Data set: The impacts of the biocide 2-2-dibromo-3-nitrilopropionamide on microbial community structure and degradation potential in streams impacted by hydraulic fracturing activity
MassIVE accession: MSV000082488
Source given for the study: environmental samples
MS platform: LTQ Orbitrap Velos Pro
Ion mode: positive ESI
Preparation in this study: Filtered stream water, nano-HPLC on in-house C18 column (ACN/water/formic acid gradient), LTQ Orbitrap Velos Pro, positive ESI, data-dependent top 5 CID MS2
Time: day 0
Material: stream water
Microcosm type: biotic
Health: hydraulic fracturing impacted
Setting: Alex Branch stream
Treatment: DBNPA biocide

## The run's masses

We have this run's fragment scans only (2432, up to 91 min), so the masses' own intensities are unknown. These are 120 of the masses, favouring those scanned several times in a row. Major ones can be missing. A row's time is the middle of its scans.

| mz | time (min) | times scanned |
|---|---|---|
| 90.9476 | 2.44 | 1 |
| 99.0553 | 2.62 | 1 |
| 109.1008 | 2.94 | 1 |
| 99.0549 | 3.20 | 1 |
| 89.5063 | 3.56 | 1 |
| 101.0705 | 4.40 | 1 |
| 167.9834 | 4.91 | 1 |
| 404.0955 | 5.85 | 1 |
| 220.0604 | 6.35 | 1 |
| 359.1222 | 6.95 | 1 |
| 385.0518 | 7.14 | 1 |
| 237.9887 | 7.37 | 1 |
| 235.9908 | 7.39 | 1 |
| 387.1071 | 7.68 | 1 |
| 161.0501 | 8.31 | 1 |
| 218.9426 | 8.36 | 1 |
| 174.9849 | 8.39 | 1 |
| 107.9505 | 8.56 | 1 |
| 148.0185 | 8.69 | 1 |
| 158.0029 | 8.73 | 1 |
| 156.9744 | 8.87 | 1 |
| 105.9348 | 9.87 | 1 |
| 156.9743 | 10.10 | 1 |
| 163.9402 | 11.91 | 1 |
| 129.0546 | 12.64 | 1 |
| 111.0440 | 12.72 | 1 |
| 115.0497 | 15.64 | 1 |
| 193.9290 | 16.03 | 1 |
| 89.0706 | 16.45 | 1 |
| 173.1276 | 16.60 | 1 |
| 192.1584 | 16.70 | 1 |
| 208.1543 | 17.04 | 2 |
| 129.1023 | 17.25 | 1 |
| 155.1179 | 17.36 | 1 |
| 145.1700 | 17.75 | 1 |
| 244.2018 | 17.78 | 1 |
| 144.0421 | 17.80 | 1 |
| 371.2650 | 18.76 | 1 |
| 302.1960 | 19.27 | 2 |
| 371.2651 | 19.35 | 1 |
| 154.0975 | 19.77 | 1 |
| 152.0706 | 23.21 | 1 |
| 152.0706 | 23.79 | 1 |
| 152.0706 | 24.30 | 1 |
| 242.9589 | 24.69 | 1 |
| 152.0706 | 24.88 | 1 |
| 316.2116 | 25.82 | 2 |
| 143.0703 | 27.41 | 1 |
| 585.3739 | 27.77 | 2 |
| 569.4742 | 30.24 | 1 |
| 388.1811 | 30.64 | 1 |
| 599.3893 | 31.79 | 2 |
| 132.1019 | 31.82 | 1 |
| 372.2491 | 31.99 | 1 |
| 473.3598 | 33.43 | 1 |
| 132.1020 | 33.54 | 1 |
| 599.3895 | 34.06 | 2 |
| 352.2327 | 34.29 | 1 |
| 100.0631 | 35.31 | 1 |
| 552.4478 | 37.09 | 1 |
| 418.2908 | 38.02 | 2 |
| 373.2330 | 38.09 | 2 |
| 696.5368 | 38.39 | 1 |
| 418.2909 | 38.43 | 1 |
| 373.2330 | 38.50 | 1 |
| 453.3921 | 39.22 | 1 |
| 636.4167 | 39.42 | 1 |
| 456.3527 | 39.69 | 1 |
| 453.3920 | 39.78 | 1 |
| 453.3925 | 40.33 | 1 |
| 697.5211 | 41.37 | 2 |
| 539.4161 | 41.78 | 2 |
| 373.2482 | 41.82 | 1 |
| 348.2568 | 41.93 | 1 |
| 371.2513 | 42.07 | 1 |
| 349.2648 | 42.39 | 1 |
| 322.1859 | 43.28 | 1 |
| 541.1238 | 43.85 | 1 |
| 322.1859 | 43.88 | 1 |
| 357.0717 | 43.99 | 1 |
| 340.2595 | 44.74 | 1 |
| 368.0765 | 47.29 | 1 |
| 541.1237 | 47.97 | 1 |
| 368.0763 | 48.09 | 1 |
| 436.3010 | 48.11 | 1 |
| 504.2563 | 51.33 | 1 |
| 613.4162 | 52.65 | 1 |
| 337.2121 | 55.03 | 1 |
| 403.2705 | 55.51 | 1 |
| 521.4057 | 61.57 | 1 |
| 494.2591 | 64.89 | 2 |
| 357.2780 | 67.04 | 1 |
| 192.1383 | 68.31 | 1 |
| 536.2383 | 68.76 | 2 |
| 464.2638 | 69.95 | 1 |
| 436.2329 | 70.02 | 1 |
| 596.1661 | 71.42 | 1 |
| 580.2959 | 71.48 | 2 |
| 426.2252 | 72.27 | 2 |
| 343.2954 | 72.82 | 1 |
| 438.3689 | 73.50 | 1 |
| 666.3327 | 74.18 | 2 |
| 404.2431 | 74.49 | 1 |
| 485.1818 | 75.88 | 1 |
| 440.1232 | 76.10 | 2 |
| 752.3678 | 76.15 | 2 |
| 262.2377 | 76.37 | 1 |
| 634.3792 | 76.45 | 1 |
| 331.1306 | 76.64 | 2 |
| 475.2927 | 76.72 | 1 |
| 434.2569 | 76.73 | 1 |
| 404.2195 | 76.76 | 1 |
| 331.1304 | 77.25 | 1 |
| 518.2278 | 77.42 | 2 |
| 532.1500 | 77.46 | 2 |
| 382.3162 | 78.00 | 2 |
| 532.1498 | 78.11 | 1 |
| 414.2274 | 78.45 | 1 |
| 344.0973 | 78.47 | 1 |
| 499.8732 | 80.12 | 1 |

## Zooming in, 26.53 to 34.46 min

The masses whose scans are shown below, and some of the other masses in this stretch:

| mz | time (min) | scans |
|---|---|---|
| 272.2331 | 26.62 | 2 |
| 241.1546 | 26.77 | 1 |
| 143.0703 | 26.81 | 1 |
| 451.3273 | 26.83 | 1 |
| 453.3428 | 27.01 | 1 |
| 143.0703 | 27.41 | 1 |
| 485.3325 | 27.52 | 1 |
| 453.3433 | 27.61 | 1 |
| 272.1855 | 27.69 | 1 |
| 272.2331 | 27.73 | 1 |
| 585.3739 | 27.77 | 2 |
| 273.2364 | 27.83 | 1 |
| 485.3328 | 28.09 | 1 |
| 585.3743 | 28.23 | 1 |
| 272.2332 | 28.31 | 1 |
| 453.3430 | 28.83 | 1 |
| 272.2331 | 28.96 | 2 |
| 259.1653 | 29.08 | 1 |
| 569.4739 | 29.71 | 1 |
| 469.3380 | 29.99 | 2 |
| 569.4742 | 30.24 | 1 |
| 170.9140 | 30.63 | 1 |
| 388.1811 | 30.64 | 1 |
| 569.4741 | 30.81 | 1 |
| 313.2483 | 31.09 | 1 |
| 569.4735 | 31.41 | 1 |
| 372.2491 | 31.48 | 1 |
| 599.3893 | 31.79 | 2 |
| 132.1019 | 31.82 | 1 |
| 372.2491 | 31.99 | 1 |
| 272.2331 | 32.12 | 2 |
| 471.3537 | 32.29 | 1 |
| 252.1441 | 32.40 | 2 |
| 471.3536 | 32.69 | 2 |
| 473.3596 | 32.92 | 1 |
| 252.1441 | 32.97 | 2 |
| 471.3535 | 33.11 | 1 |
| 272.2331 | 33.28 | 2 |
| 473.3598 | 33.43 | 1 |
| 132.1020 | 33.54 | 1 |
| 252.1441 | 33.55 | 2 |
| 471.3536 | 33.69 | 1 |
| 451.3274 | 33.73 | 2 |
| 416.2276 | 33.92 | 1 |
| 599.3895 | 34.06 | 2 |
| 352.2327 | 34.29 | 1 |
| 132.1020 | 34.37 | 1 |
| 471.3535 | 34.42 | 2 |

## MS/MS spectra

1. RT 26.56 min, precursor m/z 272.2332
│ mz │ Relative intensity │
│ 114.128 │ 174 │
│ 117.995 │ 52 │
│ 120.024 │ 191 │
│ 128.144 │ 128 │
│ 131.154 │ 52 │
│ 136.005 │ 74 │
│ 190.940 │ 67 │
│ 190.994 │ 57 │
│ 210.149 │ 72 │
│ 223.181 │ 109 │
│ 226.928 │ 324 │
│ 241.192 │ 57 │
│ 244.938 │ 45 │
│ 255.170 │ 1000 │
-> Small ions: 131.154 C7H19N2+, 128.144 C8H18N+, 114.128 C7H16N+. No formula scored well. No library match.

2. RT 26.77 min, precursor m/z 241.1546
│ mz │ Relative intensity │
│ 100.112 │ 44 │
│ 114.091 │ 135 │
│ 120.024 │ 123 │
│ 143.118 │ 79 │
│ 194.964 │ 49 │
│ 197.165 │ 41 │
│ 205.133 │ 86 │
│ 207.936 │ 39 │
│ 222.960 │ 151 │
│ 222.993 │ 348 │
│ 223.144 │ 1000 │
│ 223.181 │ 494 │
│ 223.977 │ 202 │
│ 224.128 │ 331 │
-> Likely formula C12H20N2O3 ([M+H]+, ion C12H21N2O3+). (p = 0.87).
Peaks: 224.128: C12H18NO3+ | 223.144: C12H19N2O2+ | 205.133: C12H17N2O+ | 197.165: C11H21N2O+ | 143.118: C7H15N2O+ | 114.091: C6H12NO+ | 100.112: C6H14N+

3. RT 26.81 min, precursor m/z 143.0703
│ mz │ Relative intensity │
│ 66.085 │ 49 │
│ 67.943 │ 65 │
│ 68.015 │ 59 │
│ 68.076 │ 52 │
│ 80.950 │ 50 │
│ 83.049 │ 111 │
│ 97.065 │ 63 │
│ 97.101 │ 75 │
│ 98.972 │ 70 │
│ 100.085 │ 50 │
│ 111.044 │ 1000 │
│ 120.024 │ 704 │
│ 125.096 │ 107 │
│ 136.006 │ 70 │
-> Likely formula C7H10O3 ([M+H]+, ion C7H11O3+). (p = 0.94).
Chance of each structure for C7H10O3 [M+H]+: 2-methoxy-3,4-dimethyl-2H-furan-5-one, COC1OC(=O)C(C)=C1C: 0.07 | 5-methoxy-4,5-dimethylfuran-2-one, COC1(C)OC(=O)C=C1C: 0.05 | mesifurane, COC1=C(C)OC(C)C1=O: 0.04 | methyl 2-methyl-4-oxopent-2-enoate, COC(=O)C(C)=CC(C)=O: 0.03 | not listed: 0.81
Peaks: 111.044: C6H7O2+ | 97.065: C6H9O+ | 83.049: C5H7O+

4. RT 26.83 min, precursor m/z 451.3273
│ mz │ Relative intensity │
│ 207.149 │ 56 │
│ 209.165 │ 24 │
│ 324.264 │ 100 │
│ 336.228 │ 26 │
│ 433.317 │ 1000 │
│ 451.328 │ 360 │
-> Likely formula C24H42N4O4 ([M+H]+, ion C24H43N4O4+). (p = 0.90). Likely class: Lactams.
Chance of each structure for C24H42N4O4 [M+H]+: O=C1CCCCC(=O)NCCCCCCNC(=O)CCCCC(=O)NCCCCC=CN1 (in silico): 0.17 | not listed: 0.83
Peaks: 451.328: C24H43N4O4+ (precursor) | 433.317: C24H41N4O3+ | 324.264: C18H34N3O2+ | 207.149: C12H19N2O+

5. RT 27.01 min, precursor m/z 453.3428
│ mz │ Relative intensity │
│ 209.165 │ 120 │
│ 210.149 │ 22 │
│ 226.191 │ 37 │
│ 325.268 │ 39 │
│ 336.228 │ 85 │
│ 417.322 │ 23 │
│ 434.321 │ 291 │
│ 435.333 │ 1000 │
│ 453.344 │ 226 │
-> The ion is C24H45N4O4+. This ion alone may not settle the call. (p = 0.91).
Peaks: 453.344: C24H45N4O4+ (precursor) | 435.333: C24H43N4O3+ | 336.228: C18H30N3O3+ | 209.165: C12H21N2O+

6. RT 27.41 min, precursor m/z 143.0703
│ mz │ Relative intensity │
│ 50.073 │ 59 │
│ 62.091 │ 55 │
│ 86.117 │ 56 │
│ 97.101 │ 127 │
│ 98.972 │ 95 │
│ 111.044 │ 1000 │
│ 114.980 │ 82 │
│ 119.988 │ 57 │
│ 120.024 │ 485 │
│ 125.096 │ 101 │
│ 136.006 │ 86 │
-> Ion formula probably C7H11O3+. The call may need more than this one scan. (p = 0.80).
Chance of each structure for C7H10O3 [M+H]+: 2-methoxy-3,4-dimethyl-2H-furan-5-one, COC1OC(=O)C(C)=C1C: 0.10 | 5-methoxy-4,5-dimethylfuran-2-one, COC1(C)OC(=O)C=C1C: 0.04 | mesifurane, COC1=C(C)OC(C)C1=O: 0.03 | not listed: 0.83
Peaks: 111.044: C6H7O2+

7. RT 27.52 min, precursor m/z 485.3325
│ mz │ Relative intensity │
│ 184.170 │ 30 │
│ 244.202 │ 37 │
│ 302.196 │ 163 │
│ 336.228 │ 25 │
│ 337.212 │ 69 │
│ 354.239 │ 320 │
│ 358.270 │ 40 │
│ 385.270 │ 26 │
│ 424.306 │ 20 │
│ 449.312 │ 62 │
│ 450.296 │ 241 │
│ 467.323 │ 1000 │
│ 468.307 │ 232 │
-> Likely formula C24H44N4O6 ([M+H]+, ion C24H45N4O6+). (p = 0.97).
Peaks: 468.307: C24H42N3O6+ | 467.323: C24H43N4O5+ | 450.296: C24H40N3O5+ | 449.312: C24H41N4O4+ | 358.270: C18H36N3O4+ | 354.239: C18H32N3O4+ | 337.212: C18H29N2O4+ | 302.196: C15H28NO5+

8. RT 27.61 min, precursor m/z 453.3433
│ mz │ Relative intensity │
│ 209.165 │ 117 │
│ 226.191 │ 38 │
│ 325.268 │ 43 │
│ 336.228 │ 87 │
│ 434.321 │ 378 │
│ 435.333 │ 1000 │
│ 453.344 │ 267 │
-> The ion is C24H45N4O4+. This ion alone may not settle the call. (p = 0.91).
Peaks: 453.344: C24H45N4O4+ (precursor) | 435.333: C24H43N4O3+ | 336.228: C18H30N3O3+ | 209.165: C12H21N2O+

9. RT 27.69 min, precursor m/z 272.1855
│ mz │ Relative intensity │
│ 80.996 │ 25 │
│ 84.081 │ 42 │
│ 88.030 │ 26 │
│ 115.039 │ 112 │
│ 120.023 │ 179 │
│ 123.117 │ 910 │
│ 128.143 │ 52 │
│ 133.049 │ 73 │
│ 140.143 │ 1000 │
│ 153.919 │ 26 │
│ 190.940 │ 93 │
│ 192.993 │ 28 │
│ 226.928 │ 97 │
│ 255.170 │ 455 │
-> Mass differences fit C5H8O4 to 140.143. Small ions: 140.143 C9H18N+, 128.143 C8H18N+, 123.117 C9H15+, 115.039 C5H7O3+. No formula scored well. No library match.

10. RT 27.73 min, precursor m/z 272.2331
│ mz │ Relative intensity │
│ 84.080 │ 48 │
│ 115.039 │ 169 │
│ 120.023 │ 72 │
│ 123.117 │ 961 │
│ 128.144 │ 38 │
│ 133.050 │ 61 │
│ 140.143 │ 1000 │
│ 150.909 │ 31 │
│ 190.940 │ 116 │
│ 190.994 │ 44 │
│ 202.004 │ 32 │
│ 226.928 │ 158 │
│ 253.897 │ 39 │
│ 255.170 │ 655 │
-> Small ions: 140.143 C9H18N+, 123.117 C9H15+. No formula scored well. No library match.

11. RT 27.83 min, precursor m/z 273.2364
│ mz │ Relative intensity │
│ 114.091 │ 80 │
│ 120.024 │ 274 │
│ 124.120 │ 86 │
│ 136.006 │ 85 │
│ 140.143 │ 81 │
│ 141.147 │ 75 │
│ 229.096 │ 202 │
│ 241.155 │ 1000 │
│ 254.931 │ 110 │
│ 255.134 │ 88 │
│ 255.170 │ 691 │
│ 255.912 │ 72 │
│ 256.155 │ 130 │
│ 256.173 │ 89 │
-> Small ions: 140.143 C9H18N+. No formula scored well. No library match.

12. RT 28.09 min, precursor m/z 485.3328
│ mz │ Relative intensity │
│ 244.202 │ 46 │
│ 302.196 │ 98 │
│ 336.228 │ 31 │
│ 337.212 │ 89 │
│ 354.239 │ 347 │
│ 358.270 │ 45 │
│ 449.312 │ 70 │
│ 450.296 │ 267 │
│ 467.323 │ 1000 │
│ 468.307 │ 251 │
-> Likely formula C24H44N4O6 ([M+H]+, ion C24H45N4O6+). (p = 0.94).
Peaks: 468.307: C24H42N3O6+ | 467.323: C24H43N4O5+ | 450.296: C24H40N3O5+ | 449.312: C24H41N4O4+ | 358.270: C18H36N3O4+ | 354.239: C18H32N3O4+ | 337.212: C18H29N2O4+ | 302.196: C15H28NO5+ | 244.202: C12H26N3O2+

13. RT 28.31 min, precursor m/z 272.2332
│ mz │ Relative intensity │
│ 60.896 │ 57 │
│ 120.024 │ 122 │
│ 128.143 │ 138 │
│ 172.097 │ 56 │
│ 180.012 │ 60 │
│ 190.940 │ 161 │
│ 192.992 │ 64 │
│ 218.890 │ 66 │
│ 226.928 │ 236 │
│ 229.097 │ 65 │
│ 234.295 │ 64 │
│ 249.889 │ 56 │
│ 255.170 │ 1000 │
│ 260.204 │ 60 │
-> Small ions: 128.143 C8H18N+. No formula scored well. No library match.

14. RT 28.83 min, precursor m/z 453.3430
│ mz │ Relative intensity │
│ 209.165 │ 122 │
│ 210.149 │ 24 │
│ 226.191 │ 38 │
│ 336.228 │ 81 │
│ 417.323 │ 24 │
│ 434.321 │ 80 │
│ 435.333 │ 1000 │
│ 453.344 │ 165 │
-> Tentatively O=C1CCCCC(=O)NCCCCCCNC(=O)CCCCC(=O)NCCCCCCN1 (C24H44N4O4, [M+H]+). (p = 0.63). Likely class: Lactams.
Chance of each structure for C24H44N4O4 [M+H]+: O=C1CCCCC(=O)NCCCCCCNC(=O)CCCCC(=O)NCCCCCCN1: 0.63 | O=C1CCCCCNC(=O)CCCCCNC(=O)CCCCCNC(=O)CCCCCN1: 0.08 | not listed: 0.29
Peaks: 453.344: C24H45N4O4+ (precursor) | 435.333: C24H43N4O3+ | 336.228: C18H30N3O3+ | 209.165: C12H21N2O+

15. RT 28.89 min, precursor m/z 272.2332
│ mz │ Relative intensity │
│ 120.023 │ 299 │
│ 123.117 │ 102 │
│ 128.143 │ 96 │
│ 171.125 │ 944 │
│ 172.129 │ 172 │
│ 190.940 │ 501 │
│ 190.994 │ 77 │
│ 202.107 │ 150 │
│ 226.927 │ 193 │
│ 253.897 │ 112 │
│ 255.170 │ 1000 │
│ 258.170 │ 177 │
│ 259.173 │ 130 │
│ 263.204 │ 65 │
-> Small ions: 128.143 C8H18N+, 123.117 C9H15+. No formula scored well. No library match.

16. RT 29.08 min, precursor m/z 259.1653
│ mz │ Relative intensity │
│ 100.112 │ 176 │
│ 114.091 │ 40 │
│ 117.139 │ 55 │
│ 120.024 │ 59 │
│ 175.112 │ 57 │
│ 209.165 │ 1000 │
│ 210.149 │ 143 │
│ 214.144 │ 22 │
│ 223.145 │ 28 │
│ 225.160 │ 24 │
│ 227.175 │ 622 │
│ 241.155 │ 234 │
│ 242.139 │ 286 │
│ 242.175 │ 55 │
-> Likely formula C12H22N2O4 ([M+H]+, ion C12H23N2O4+).

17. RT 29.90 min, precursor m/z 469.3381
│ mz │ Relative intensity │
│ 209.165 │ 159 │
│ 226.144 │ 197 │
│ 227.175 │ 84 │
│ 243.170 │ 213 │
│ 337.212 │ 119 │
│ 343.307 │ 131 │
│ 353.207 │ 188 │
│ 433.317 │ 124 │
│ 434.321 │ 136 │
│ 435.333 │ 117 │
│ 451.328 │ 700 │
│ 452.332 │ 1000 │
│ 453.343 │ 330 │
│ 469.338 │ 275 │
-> Likely formula C24H44N4O5 ([M+H]+, ion C24H45N4O5+). (p = 0.99).
Peaks: 469.338: C24H45N4O5+ (precursor) | 451.328: C24H43N4O4+ | 433.317: C24H41N4O3+ | 353.207: C18H29N2O5+ | 343.307: C18H39N4O2+ | 337.212: C18H29N2O4+ | 243.170: C12H23N2O3+ | 227.175: C12H23N2O2+ | 226.144: C12H20NO3+ | 209.165: C12H21N2O+

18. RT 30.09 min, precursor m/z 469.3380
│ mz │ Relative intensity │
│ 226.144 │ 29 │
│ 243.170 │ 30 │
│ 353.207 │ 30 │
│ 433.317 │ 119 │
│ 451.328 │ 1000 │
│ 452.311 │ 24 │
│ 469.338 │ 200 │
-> Likely formula C24H44N4O5 ([M+H]+, ion C24H45N4O5+). (p = 0.97).
Chance of each structure for C24H44N4O5 [M+H]+: O=C1CCCCC(=O)NCCCCCCNC(=O)CC(O)CCC(=O)NCCCCCCN1 (in silico): 0.11 | not listed: 0.89
Peaks: 469.338: C24H45N4O5+ (precursor) | 451.328: C24H43N4O4+ | 433.317: C24H41N4O3+

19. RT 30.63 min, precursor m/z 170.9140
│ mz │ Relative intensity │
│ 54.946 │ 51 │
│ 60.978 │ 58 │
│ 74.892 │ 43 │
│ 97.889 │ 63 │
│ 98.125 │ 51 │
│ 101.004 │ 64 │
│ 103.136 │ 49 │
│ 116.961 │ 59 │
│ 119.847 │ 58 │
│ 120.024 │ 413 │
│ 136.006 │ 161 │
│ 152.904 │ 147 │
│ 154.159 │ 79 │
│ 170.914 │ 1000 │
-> Mass differences fit H2O to 152.904. No formula scored well. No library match.

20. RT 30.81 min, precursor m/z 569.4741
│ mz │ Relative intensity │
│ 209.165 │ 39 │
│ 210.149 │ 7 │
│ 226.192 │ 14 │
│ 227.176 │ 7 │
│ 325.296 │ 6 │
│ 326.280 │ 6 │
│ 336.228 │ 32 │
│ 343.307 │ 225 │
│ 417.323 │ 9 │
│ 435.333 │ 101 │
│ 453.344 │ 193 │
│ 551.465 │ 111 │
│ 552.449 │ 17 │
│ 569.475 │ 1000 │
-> Likely formula C30H60N6O4 ([M+H]+, ion C30H61N6O4+). (p = 0.88). Likely class: Carboxylic acids and derivatives.
Chance of each structure for C30H60N6O4 [M+H]+: NCCCCCCNC(=O)CCCCC(=O)NCCCCCCNC(=O)CCCCC(=O)NCCCCCCN (in silico): 0.14 | not listed: 0.86
Peaks: 569.475: C30H61N6O4+ (precursor) | 552.449: C30H58N5O4+ | 551.465: C30H59N6O3+ | 453.344: C24H45N4O4+ | 435.333: C26H45NO4+• | 343.307: C18H39N4O2+ | 336.228: C20H32O4+• | 226.192: C12H24N3O+ | 209.165: C12H21N2O+

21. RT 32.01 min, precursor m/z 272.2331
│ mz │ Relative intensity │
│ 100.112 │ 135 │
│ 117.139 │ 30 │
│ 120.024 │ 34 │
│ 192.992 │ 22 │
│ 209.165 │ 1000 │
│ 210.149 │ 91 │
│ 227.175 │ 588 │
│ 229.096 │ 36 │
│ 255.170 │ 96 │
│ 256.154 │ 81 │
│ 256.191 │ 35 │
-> Mass differences fit C2H7N to 227.175. Small ions: 100.112 C6H14N+. Tentative formulas, best first: C14H30N3O2+ 0.17. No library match.

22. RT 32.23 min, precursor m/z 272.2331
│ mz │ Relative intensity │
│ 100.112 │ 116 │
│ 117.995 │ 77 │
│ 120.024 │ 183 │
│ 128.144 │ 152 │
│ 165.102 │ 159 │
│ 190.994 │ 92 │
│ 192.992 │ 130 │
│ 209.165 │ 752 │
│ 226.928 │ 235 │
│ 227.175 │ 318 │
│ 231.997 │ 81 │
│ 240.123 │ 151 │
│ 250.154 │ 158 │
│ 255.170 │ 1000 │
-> Mass differences fit C2H7N to 227.175. Small ions: 128.144 C8H18N+, 100.112 C6H14N+. No formula scored well. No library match.

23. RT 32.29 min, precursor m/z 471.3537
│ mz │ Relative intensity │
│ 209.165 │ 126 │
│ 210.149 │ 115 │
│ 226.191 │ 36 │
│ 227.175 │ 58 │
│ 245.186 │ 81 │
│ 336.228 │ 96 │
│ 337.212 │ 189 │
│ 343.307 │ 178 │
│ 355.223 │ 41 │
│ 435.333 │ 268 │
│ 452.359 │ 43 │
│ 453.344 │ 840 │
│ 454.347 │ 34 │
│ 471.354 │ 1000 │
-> Likely NCCCCCCNC(=O)CCCCC(=O)NCCCCCCNC(=O)CCCCC(=O)O (C24H46N4O5, [M+H]+). (p = 0.75). Likely class: Fatty Acyls.
Chance of each structure for C24H46N4O5 [M+H]+: NCCCCCCNC(=O)CCCCC(=O)NCCCCCCNC(=O)CCCCC(=O)O: 0.75 | not listed: 0.25
Peaks: 471.354: C24H47N4O5+ (precursor) | 453.344: C24H45N4O4+ | 435.333: C24H43N4O3+ | 355.223: C18H31N2O5+ (piece *C(=O)CCCCC(=O)NCCCCCCNC(=O)CCCCC(=O)O) | 343.307: C18H39N4O2+ (piece *NCCCCCCNC(=O)CCCCC(=O)NCCCCCCN) | 336.228: C20H32O4+• | 245.186: C12H25N2O3+ (piece *NCCCCCCNC(=O)CCCCC(=O)O) | 227.175: C12H23N2O2+ (piece *C(=O)CCCCC(=O)NCCCCCCN) | 226.191: C12H24N3O+ | 210.149: C12H20NO2+ | 209.165: C12H21N2O+

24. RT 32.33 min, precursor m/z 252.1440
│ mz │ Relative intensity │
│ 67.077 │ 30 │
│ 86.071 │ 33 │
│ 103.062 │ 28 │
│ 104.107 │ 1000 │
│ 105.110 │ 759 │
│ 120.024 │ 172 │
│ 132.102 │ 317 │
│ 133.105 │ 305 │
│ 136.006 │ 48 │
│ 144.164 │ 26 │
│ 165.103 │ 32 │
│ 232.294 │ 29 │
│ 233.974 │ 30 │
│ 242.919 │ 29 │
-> Likely formula C10H22NO6 ([M]+, ion C10H22NO6+). A better scan would help confirm this. (p = 0.74).
Chance of each structure for C10H22NO6 [M]+: C[N+](C)(C)CCOC(=O)C(O)C(O)C(O)CO (in silico): 0.14 | not listed: 0.86
Peaks: 132.102: C6H14NO2+ | 104.107: C5H14NO+

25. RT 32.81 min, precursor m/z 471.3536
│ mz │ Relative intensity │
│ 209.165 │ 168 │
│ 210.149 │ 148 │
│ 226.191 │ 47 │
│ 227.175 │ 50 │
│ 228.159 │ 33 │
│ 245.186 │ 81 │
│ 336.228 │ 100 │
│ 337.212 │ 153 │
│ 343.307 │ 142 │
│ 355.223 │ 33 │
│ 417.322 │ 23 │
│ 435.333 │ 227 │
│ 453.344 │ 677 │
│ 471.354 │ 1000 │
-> Likely NCCCCCCNC(=O)CCCCC(=O)NCCCCCCNC(=O)CCCCC(=O)O (C24H46N4O5, [M+H]+). (p = 0.75). Likely class: Fatty Acyls.
Chance of each structure for C24H46N4O5 [M+H]+: NCCCCCCNC(=O)CCCCC(=O)NCCCCCCNC(=O)CCCCC(=O)O: 0.75 | not listed: 0.25
Peaks: 471.354: C24H47N4O5+ (precursor) | 453.344: C24H45N4O4+ | 435.333: C24H43N4O3+ | 355.223: C18H31N2O5+ (piece *C(=O)CCCCC(=O)NCCCCCCNC(=O)CCCCC(=O)O) | 343.307: C18H39N4O2+ (piece *NCCCCCCNC(=O)CCCCC(=O)NCCCCCCN) | 336.228: C20H32O4+• | 245.186: C12H25N2O3+ (piece *NCCCCCCNC(=O)CCCCC(=O)O) | 228.159: C12H22NO3+ (piece *CCCCCCNC(=O)CCCCC(=O)O) | 227.175: C12H23N2O2+ (piece *C(=O)CCCCC(=O)NCCCCCCN) | 226.191: C12H24N3O+ | 210.149: C12H20NO2+ | 209.165: C12H21N2O+

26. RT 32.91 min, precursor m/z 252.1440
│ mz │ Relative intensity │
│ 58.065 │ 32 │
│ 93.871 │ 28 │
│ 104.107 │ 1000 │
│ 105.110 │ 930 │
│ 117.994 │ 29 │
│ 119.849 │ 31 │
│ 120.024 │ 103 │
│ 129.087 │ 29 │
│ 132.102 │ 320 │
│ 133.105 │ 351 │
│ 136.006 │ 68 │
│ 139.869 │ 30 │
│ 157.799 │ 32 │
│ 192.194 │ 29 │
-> Ion formula probably C10H22NO6+. A better scan would help confirm this. Much of the strong signal is not assigned to this ion.

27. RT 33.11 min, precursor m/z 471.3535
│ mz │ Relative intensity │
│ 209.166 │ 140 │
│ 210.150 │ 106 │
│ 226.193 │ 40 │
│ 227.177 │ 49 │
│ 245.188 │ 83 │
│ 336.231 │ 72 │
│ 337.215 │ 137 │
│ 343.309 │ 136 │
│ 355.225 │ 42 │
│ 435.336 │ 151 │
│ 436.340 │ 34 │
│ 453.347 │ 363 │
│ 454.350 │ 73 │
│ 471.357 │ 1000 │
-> The ion is C24H47N4O5+.

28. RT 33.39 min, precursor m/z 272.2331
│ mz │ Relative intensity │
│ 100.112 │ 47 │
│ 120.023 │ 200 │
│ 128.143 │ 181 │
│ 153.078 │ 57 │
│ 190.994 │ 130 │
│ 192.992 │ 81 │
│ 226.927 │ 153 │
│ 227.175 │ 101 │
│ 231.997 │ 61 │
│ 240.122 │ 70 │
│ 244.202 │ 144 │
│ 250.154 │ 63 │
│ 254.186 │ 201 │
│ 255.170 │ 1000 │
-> Mass differences fit C2H4 to 244.202, C2H7N to 227.175. Small ions: 128.143 C8H18N+. No formula scored well. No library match.

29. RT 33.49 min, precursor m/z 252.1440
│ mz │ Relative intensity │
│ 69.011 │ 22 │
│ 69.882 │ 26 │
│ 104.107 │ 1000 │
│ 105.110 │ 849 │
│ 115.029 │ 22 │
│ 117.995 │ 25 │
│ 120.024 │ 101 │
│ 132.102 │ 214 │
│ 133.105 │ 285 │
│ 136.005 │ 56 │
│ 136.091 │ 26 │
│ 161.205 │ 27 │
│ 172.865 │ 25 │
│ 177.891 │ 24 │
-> Ion formula probably C10H22NO6+. A better scan would help confirm this. Much of the strong signal is not assigned to this ion.

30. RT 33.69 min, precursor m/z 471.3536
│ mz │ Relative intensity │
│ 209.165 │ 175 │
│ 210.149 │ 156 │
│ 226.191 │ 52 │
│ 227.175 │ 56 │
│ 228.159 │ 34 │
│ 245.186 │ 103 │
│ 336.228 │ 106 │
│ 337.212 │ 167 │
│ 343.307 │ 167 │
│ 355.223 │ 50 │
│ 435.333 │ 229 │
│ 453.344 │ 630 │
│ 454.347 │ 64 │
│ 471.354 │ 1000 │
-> Likely NCCCCCCNC(=O)CCCCC(=O)NCCCCCCNC(=O)CCCCC(=O)O (C24H46N4O5, [M+H]+). (p = 0.75). Likely class: Fatty Acyls.
Chance of each structure for C24H46N4O5 [M+H]+: NCCCCCCNC(=O)CCCCC(=O)NCCCCCCNC(=O)CCCCC(=O)O: 0.75 | not listed: 0.25
Peaks: 471.354: C24H47N4O5+ (precursor) | 453.344: C24H45N4O4+ | 435.333: C24H43N4O3+ | 355.223: C18H31N2O5+ (piece *C(=O)CCCCC(=O)NCCCCCCNC(=O)CCCCC(=O)O) | 343.307: C18H39N4O2+ (piece *NCCCCCCNC(=O)CCCCC(=O)NCCCCCCN) | 336.228: C20H32O4+• | 245.186: C12H25N2O3+ (piece *NCCCCCCNC(=O)CCCCC(=O)O) | 228.159: C12H22NO3+ (piece *CCCCCCNC(=O)CCCCC(=O)O) | 227.175: C12H23N2O2+ (piece *C(=O)CCCCC(=O)NCCCCCCN) | 226.191: C12H24N3O+ | 210.149: C12H20NO2+ | 209.165: C12H21N2O+

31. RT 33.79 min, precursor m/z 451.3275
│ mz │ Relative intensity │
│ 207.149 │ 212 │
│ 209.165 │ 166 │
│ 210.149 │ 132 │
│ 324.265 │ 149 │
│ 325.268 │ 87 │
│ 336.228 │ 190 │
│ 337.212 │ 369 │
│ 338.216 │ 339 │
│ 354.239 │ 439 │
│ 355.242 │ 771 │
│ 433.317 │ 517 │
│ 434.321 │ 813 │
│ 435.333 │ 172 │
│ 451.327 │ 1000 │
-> Likely formula C24H42N4O4 ([M+H]+, ion C24H43N4O4+).

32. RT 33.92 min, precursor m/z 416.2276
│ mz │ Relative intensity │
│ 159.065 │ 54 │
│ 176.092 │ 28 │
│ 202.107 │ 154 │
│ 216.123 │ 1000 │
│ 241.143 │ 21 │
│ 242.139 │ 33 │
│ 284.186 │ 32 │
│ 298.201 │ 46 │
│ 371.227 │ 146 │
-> Likely formula C20H33NO8 ([M+H]+, ion C20H34NO8+). (p = 0.93).
Chance of each structure for C20H33NO8 [M+H]+: COC(=O)CCC(=O)OCCN1C(C)(C)CC(OC(=O)CCC(=O)O)CC1(C)C (in silico): 0.17 | not listed: 0.83
Peaks: 298.201: C16H28NO4+ | 216.123: C10H18NO4+ | 202.107: C9H16NO4+ | 159.065: C7H11O4+

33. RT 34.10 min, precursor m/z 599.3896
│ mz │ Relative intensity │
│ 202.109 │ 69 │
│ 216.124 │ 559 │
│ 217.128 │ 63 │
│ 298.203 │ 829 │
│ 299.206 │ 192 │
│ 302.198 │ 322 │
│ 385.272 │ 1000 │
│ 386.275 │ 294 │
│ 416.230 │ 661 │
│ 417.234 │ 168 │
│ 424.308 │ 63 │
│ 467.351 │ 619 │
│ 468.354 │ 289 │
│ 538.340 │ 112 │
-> Mass differences fit C5H8O4 to 467.351. Tentative formulas, best first: C31H55N2O9+ 0.13. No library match.

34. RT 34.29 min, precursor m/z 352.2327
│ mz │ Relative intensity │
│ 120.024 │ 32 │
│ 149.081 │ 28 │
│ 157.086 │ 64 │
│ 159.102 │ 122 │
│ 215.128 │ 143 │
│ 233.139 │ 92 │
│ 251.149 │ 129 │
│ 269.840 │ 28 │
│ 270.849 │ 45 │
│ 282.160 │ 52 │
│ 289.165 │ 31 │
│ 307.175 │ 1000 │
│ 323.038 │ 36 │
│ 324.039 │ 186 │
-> Mass differences fit C2H7N to 307.175. Tentative formulas, best first: C16H34NO7+ 0.11. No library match.

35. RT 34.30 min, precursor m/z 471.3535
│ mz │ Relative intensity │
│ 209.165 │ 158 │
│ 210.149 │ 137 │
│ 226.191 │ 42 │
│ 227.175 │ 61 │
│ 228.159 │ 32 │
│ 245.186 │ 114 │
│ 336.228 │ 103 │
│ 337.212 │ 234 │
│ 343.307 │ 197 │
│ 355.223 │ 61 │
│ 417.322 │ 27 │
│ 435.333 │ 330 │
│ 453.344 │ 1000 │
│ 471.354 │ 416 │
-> Likely NCCCCCCNC(=O)CCCCC(=O)NCCCCCCNC(=O)CCCCC(=O)O (C24H46N4O5, [M+H]+). (p = 0.75). Likely class: Fatty Acyls.
Chance of each structure for C24H46N4O5 [M+H]+: NCCCCCCNC(=O)CCCCC(=O)NCCCCCCNC(=O)CCCCC(=O)O: 0.75 | not listed: 0.25
Peaks: 471.354: C24H47N4O5+ (precursor) | 453.344: C24H45N4O4+ | 435.333: C24H43N4O3+ | 355.223: C18H31N2O5+ (piece *C(=O)CCCCC(=O)NCCCCCCNC(=O)CCCCC(=O)O) | 343.307: C18H39N4O2+ (piece *NCCCCCCNC(=O)CCCCC(=O)NCCCCCCN) | 336.228: C20H32O4+• | 245.186: C12H25N2O3+ (piece *NCCCCCCNC(=O)CCCCC(=O)O) | 227.175: C12H23N2O2+ (piece *C(=O)CCCCC(=O)NCCCCCCN) | 226.191: C12H24N3O+ | 210.149: C12H20NO2+ | 209.165: C12H21N2O+

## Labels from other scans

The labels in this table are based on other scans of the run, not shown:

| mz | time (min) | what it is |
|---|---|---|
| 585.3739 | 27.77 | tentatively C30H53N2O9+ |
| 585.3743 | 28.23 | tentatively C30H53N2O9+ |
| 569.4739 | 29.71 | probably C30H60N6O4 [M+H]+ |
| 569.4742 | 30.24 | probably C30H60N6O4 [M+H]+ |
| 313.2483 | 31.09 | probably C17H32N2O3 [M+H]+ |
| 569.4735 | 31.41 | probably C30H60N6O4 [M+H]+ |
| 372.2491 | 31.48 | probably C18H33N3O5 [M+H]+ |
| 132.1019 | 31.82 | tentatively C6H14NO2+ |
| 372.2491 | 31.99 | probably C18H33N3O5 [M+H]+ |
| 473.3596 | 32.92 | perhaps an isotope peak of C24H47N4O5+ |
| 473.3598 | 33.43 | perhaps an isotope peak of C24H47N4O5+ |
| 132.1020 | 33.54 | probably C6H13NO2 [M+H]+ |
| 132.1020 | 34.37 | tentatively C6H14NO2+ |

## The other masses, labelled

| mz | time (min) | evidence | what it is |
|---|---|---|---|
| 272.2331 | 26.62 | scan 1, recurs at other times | not assigned (perhaps background, or a peak's tail) |
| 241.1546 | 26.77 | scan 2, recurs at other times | probably C12H20N2O3 [M+H]+ (perhaps background, or a peak's tail) |
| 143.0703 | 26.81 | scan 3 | probably C7H10O3 [M+H]+ |
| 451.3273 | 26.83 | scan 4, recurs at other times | probably C24H42N4O4 [M+H]+ (perhaps background, or a peak's tail) |
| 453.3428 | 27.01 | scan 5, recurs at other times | probably C24H45N4O4+ (perhaps background, or a peak's tail) |
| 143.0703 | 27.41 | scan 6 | tentatively C7H11O3+ |
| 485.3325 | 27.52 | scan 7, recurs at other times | probably C24H44N4O6 [M+H]+ (perhaps background, or a peak's tail) |
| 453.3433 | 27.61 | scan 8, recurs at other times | probably C24H45N4O4+ (perhaps background, or a peak's tail) |
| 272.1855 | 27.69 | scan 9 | not assigned |
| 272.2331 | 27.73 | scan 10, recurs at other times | not assigned (perhaps background, or a peak's tail) |
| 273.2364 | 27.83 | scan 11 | not assigned |
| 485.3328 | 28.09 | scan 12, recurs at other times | probably C24H44N4O6 [M+H]+ (perhaps background, or a peak's tail) |
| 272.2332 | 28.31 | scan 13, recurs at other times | not assigned (perhaps background, or a peak's tail) |
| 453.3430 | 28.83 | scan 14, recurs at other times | tentatively O=C1CCCCC(=O)NCCCCCCNC(=O)CCCCC(=O)NCCCCCCN1, C24H44N4O4 [M+H]+, usually a lab contaminant (perhaps background, or a peak's tail) |
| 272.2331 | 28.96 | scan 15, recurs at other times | not assigned (perhaps background, or a peak's tail) |
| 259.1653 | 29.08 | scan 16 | probably C12H22N2O4 [M+H]+ |
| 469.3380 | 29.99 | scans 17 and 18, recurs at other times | probably C24H44N4O5 [M+H]+ (perhaps background, or a peak's tail) |
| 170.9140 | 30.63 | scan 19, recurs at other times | not assigned (perhaps background, or a peak's tail) |
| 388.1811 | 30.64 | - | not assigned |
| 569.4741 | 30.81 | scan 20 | probably C30H60N6O4 [M+H]+ |
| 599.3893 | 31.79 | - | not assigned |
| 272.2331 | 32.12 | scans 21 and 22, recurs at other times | not assigned (perhaps background, or a peak's tail) |
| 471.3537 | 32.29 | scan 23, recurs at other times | likely NCCCCCCNC(=O)CCCCC(=O)NCCCCCCNC(=O)CCCCC(=O)O, C24H46N4O5 [M+H]+, usually a lab contaminant (perhaps background, or a peak's tail) |
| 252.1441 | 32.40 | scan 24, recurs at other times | probably C10H22NO6 [M]+ (perhaps background, or a peak's tail) |
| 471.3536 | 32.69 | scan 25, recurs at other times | likely NCCCCCCNC(=O)CCCCC(=O)NCCCCCCNC(=O)CCCCC(=O)O, C24H46N4O5 [M+H]+, usually a lab contaminant (perhaps background, or a peak's tail) |
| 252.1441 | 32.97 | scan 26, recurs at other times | tentatively C10H22NO6+ (the spectrum may be mixed) (perhaps background, or a peak's tail) |
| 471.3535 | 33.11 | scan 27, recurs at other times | probably C24H47N4O5+ (perhaps background, or a peak's tail) |
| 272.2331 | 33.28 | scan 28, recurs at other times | not assigned (perhaps background, or a peak's tail) |
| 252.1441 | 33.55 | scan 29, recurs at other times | tentatively C10H22NO6+ (the spectrum may be mixed) (perhaps background, or a peak's tail) |
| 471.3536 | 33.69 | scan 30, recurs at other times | likely NCCCCCCNC(=O)CCCCC(=O)NCCCCCCNC(=O)CCCCC(=O)O, C24H46N4O5 [M+H]+, usually a lab contaminant (perhaps background, or a peak's tail) |
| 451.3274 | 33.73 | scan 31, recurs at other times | probably C24H42N4O4 [M+H]+ (perhaps background, or a peak's tail) |
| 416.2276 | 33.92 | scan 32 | probably C20H33NO8 [M+H]+ |
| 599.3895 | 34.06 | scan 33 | not assigned |
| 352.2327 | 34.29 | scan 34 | not assigned |
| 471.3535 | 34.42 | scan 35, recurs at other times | likely NCCCCCCNC(=O)CCCCC(=O)NCCCCCCNC(=O)CCCCC(=O)O, C24H46N4O5 [M+H]+, usually a lab contaminant (perhaps background, or a peak's tail) |